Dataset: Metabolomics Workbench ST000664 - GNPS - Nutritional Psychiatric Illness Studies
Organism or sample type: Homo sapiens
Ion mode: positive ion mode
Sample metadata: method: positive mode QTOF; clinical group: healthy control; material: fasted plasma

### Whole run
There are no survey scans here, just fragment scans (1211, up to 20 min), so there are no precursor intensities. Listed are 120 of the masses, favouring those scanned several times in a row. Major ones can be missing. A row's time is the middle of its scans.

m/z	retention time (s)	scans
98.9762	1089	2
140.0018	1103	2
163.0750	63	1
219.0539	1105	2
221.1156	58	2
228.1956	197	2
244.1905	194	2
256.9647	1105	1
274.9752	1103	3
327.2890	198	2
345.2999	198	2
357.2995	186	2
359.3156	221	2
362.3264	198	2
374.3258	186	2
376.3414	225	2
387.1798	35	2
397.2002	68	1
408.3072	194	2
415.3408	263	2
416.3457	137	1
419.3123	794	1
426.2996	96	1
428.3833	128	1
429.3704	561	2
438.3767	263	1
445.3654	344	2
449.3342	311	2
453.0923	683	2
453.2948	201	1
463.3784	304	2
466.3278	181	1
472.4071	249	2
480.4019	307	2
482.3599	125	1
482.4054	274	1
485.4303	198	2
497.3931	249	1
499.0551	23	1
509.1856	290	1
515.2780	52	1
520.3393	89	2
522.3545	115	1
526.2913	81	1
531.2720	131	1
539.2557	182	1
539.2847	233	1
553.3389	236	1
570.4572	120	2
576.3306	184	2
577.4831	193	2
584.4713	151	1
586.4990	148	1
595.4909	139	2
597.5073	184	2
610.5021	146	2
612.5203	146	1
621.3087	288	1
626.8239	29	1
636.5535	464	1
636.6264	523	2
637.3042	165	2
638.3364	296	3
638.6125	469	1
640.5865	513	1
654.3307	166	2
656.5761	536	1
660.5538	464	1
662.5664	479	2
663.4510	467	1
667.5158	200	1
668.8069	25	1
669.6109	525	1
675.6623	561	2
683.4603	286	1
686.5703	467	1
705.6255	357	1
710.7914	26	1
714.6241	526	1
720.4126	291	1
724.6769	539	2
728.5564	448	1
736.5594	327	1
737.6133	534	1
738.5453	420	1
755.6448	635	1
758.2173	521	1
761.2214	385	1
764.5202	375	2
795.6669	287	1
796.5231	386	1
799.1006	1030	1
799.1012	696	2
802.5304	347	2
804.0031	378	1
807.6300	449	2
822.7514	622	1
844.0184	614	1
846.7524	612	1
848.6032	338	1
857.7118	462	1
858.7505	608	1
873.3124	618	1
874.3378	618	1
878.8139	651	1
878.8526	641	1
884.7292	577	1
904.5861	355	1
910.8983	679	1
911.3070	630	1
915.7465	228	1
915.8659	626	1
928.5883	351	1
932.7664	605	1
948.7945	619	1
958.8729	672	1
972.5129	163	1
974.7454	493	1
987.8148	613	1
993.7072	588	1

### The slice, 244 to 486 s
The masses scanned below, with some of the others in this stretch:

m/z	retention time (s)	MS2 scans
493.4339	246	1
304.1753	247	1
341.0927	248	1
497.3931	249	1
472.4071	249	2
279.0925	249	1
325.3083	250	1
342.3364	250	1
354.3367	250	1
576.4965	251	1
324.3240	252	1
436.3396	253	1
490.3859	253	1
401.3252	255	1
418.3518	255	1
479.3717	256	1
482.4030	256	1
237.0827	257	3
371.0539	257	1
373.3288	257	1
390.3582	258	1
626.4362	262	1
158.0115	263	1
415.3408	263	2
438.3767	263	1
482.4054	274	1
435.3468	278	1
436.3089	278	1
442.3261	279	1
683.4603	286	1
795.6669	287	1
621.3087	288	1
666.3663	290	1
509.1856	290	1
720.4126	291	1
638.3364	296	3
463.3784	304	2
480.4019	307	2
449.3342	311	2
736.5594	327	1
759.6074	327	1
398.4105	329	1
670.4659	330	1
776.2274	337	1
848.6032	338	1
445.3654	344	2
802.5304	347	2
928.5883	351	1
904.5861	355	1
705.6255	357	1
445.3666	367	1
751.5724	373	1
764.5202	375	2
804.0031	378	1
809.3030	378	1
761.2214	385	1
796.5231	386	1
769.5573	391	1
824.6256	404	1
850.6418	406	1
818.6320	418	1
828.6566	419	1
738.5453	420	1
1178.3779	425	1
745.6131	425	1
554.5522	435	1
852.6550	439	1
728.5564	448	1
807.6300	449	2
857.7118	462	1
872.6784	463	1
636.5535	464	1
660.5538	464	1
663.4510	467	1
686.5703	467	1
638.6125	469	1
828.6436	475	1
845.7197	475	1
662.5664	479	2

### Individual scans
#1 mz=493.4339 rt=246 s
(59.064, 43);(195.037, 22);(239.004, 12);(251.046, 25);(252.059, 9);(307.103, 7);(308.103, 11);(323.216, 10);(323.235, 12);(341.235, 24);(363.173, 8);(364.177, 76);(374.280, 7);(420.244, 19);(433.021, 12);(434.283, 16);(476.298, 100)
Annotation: Tentative composition C30H57N2O3+. Another ion of the same compound would help confirm this.

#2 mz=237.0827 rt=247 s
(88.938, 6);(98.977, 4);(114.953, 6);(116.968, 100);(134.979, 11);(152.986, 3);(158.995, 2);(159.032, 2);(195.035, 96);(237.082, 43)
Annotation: Likely inorganic or metal-containing ion. Confidence 0.93.

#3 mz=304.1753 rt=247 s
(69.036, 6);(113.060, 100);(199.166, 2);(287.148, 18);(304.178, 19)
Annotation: Likely C=C(C)C(=O)OCCOCCOCCOC(=O)C(=C)C (C14H22O6, [M+NH4]+). Confidence 0.79.
Chance of each structure for C14H22O6 [M+NH4]+:
C=C(C)C(=O)OCCOCCOCCOC(=O)C(=C)C, p=79%
not listed, p=21%
Peak assignments:
304.178: precursor
287.148: C14H23O6+
113.060: C6H9O2+

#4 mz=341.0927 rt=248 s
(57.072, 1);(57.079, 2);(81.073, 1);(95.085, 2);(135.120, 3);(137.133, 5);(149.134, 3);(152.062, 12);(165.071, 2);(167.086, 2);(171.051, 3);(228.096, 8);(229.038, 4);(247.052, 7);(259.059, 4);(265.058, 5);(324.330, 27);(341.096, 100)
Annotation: Likely formula C19H17O4P ([M+H]+, ion C19H18O4P+).

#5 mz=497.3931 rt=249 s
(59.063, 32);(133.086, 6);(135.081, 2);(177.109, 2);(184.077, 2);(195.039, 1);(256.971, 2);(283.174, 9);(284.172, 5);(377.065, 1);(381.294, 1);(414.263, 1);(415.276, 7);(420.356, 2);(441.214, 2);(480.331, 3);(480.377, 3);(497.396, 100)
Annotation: Composition C28H53N2O5+; not identified further. Another ion of the same compound would help confirm this.

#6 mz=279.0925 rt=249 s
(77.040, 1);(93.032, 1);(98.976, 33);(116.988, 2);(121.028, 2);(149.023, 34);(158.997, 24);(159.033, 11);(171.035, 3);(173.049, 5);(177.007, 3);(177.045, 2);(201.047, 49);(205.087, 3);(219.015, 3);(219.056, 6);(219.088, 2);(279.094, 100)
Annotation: Triphenylphosphine oxide, O=P(c1ccccc1)(c1ccccc1)c1ccccc1 or a close isomer (C18H15OP, [M+H]+).

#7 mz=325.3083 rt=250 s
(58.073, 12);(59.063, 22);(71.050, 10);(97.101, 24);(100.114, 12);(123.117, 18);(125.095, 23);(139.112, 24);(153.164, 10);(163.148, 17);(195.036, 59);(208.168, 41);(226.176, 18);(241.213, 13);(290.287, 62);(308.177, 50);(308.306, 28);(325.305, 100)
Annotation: Composition C21H41O2+; not identified further. This scan alone may not settle the call.

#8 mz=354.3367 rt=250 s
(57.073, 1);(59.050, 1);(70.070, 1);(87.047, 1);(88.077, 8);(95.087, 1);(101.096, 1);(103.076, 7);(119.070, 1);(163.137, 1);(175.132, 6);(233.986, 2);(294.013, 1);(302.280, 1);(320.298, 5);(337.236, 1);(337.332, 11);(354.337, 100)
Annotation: Tentative composition C22H44NO2+. This scan alone may not settle the call.

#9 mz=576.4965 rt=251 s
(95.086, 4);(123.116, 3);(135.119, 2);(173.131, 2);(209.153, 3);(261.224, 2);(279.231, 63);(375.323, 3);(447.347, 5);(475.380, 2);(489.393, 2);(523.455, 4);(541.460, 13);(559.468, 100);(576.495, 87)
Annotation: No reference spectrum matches. Formula candidates: C34H67NNaO4+ 0.11.

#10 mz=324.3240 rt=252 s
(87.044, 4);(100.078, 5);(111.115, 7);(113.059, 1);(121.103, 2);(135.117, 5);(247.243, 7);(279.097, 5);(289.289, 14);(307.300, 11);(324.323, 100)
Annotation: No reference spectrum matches. No formula scored well. Precursor loses NH3 to 307.300, H2O + NH3 to 289.289. Fragments with one fitting formula: 87.044 C4H7O2+.

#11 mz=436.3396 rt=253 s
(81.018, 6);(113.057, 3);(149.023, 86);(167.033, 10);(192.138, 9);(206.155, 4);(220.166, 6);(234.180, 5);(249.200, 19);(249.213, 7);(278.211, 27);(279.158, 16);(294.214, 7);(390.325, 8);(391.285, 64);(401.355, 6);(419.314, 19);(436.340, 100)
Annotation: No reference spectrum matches. No formula scored well. Precursor loses NH3 to 419.314, C2H7N to 391.285.

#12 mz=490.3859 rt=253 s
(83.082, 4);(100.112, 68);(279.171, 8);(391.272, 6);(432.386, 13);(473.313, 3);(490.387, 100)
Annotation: Tentative composition C30H52NO4+. Confidence 0.51. Likely class: Steroids and steroid derivatives.
Peak assignments:
490.387: precursor
432.386: C28H50NO2+
100.112: C6H14N+

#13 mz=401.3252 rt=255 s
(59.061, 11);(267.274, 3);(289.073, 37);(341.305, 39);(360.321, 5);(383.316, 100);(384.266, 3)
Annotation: Tentative composition C23H45O5+.
Peak assignments:
383.316: C23H43O4+
341.305: C21H41O3+

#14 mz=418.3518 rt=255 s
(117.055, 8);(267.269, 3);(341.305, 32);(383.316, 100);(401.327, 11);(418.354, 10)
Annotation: Likely formula C23H44O5 ([M+NH4]+, ion C23H48NO5+). Confidence 0.99. Likely class: Glycerolipids.
Peak assignments:
418.354: precursor
401.327: C23H45O5+
383.316: C23H43O4+
341.305: C21H41O3+
117.055: C5H9O3+

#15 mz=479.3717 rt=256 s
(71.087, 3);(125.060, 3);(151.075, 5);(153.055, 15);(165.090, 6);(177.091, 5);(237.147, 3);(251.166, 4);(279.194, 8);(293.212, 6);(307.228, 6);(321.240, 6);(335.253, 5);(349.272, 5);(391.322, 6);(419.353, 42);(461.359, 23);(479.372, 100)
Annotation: Likely formula C29H50O5 ([M+H]+, ion C29H51O5+). Confidence 0.83.
Peak assignments:
479.372: precursor
419.353: C27H47O3+
391.322: C25H43O3+
349.272: C22H37O3+
307.228: C19H31O3+
293.212: C18H29O3+
251.166: C15H23O3+
177.091: C11H13O2+
153.055: C8H9O3+
151.075: C9H11O2+
125.060: C7H9O2+
71.087: C5H11+

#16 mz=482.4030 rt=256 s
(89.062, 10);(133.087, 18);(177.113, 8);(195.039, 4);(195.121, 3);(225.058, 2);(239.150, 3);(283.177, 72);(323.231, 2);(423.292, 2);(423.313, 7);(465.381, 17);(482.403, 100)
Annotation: Likely formula C25H52O7 ([M+NH4]+, ion C25H56NO7+). Confidence 0.94. Likely class: Organooxygen compounds.
Chance of each structure for C25H52O7 [M+NH4]+:
CCCCCCCCCCCCCOCCOCCOCCOCCOCCOCCO, p=22%
CCCCCCCCCCCC(C)OCCOCCOCCOCCOCCOCCO (in silico), p=10%
not listed, p=68%
Peak assignments:
482.403: precursor
465.381: C25H53O7+
283.177: C12H27O7+
239.150: C10H23O6+

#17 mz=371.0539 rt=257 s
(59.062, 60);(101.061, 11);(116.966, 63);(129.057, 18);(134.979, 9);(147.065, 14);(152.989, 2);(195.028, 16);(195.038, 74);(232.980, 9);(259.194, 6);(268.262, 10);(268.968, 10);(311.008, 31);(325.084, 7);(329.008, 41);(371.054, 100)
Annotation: Tentative composition C22H11O6+. May be an in-source fragment.

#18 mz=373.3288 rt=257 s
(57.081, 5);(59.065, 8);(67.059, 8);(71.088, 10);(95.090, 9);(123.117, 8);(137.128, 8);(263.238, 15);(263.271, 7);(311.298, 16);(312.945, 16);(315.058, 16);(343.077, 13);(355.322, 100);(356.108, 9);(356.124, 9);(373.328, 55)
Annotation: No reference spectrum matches. Formula candidates: C22H45O4+ 0.48. Precursor loses H2O to 355.322. Fragments with one fitting formula: 123.117 C9H15+.

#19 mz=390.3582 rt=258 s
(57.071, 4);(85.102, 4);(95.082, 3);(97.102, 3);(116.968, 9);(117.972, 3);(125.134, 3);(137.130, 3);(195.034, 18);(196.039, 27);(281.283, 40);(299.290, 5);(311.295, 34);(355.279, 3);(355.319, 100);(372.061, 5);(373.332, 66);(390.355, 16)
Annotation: Composition C22H48NO4+; not identified further. This scan alone may not settle the call.

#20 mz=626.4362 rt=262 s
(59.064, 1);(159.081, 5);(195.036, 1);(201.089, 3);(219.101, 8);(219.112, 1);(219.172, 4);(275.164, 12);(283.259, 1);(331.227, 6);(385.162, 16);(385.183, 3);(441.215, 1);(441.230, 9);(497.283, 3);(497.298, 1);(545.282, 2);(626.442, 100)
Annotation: Tentative composition C38H60NO6+. This scan alone may not settle the call.

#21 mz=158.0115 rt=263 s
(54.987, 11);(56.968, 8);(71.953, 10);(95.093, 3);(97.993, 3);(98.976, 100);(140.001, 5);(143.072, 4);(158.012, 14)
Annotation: Likely inorganic or metal-containing ion. Confidence 0.80.

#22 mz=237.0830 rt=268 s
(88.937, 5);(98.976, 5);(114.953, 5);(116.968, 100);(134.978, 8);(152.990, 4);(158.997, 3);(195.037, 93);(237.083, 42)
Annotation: Likely inorganic or metal-containing ion. Confidence 0.93.

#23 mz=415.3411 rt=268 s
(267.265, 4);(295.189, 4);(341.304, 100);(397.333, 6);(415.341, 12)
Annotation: Likely formula C24H46O5 ([M+H]+, ion C24H47O5+). This scan alone may not settle the call. Confidence 0.82.
Peak assignments:
415.341: precursor
397.333: C24H45O4+
341.304: C21H41O3+

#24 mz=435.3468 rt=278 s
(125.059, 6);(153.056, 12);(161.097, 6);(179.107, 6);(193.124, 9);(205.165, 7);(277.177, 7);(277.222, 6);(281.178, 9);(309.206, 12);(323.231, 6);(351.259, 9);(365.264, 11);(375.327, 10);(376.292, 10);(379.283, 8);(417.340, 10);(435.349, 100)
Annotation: Tentative composition C27H47O4+.

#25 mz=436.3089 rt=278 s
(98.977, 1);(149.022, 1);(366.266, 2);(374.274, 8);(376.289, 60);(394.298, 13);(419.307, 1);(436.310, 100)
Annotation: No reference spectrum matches. Formula candidates: C22H46NO5S+ 0.09. Precursor loses C2H4O2 to 376.289.

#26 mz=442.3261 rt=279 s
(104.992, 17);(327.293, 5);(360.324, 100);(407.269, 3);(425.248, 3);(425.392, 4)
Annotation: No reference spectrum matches. Formula candidates: C23H44N3O5+ 0.21.

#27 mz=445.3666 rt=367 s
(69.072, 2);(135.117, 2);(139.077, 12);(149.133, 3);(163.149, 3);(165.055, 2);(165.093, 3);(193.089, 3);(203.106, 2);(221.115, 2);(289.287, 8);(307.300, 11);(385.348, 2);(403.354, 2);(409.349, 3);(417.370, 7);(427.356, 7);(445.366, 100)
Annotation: Composition C29H49O3+; not identified further. Confidence 0.98.
Chance of each structure for C29H48O3 [M+H]+:
CC(=CCC1=C(C)C(=O)C2(C)OC2(C)C1=O)CCCC(C)CCCC(C)CCCC(C)C, p=6%
Cc1c(C)c2c(c(C=O)c1O)CCC(C)(CCCC(C)CCCC(C)CCCC(C)C)O2, p=4%
not listed, p=90%
Peak assignments:
445.366: precursor
427.356: C29H47O2+
409.349: C29H45O+
385.348: C27H45O+
307.300: C21H39O+
203.106: C13H15O2+
165.055: C9H9O3+
163.149: C12H19+
149.133: C11H17+
139.077: C8H11O2+
135.117: C10H15+

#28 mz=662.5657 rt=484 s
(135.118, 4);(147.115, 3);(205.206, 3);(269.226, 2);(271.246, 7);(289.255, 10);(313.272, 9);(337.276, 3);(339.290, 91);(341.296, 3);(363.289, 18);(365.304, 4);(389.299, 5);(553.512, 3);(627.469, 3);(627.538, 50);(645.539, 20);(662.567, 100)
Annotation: diacylglycerol; DG 18:1_20:3; C41H72O5; [M+NH4]+. Chain lengths come from the fragments; sn-positions and double-bond positions are open.
Peak assignments:
662.567: precursor
627.538: C41H71O4+
365.304: C23H41O3+
363.289: C23H39O3+
339.290: C21H39O3+
289.255: C20H33O+
135.118: C10H15+

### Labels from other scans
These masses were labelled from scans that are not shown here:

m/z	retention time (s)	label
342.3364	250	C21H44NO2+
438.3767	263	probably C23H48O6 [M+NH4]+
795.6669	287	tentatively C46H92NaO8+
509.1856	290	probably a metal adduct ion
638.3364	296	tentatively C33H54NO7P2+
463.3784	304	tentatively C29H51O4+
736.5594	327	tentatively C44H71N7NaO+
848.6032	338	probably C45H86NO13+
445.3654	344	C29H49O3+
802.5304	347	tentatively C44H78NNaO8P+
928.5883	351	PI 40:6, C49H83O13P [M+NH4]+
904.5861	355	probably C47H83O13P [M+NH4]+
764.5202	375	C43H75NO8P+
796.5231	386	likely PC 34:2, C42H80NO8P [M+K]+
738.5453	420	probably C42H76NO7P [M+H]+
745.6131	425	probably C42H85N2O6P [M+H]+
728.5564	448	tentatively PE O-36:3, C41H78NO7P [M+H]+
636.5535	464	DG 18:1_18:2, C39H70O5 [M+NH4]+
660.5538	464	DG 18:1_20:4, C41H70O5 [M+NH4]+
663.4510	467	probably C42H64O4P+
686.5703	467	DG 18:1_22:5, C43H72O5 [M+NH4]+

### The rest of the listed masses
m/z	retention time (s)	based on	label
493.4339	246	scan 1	tentatively C30H57N2O3+
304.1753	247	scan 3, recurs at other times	likely C=C(C)C(=O)OCCOCCOCCOC(=O)C(=C)C, C14H22O6 [M+NH4]+, usually a lab contaminant (perhaps background, or a peak's tail)
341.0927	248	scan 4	probably C19H17O4P [M+H]+
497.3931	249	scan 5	probably C28H53N2O5+
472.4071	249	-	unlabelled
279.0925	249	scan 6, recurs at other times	likely Triphenylphosphine oxide or an isomer, C18H15OP [M+H]+, usually a lab contaminant (perhaps background, or a peak's tail)
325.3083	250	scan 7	probably C21H41O2+
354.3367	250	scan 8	tentatively C22H44NO2+
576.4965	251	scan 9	unlabelled
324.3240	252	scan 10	unlabelled
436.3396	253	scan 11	unlabelled
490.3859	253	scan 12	tentatively C30H52NO4+
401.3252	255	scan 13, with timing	probably [M+H]+ of the molecule that gives 418.3518 (C23H44O5)
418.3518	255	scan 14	probably C23H44O5 [M+NH4]+
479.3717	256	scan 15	probably C29H50O5 [M+H]+
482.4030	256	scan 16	probably C25H52O7 [M+NH4]+
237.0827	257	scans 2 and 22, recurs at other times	probably an inorganic or metal-containing ion (perhaps background, or a peak's tail)
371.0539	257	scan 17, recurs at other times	tentatively C22H11O6+ (perhaps background, or a peak's tail)
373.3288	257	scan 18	unlabelled
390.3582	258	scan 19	probably C22H48NO4+
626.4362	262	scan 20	tentatively C38H60NO6+
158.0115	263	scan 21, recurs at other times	probably an inorganic or metal-containing ion (perhaps background, or a peak's tail)
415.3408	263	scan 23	probably C24H46O5 [M+H]+
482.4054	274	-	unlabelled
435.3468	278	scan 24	tentatively C27H47O4+
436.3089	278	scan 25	unlabelled
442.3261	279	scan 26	unlabelled
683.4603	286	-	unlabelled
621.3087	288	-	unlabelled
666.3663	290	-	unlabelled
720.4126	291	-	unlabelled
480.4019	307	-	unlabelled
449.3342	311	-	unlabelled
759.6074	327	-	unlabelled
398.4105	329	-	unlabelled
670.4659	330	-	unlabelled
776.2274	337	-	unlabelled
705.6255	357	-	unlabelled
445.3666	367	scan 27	C29H49O3+
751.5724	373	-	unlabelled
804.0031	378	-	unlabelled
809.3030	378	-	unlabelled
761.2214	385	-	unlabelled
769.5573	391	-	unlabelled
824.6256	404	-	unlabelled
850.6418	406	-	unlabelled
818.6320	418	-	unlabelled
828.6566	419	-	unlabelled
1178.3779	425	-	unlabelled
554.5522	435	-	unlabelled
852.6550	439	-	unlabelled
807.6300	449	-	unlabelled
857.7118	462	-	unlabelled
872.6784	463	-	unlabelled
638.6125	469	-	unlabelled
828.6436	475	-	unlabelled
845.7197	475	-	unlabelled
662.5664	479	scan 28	DG 18:1_20:3, C41H72O5 [M+NH4]+

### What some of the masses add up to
- At 255 s, 2 masses probably come from one molecule, C23H44O5: 418.3518 [M+NH4]+ and 401.3252 [M+H]+.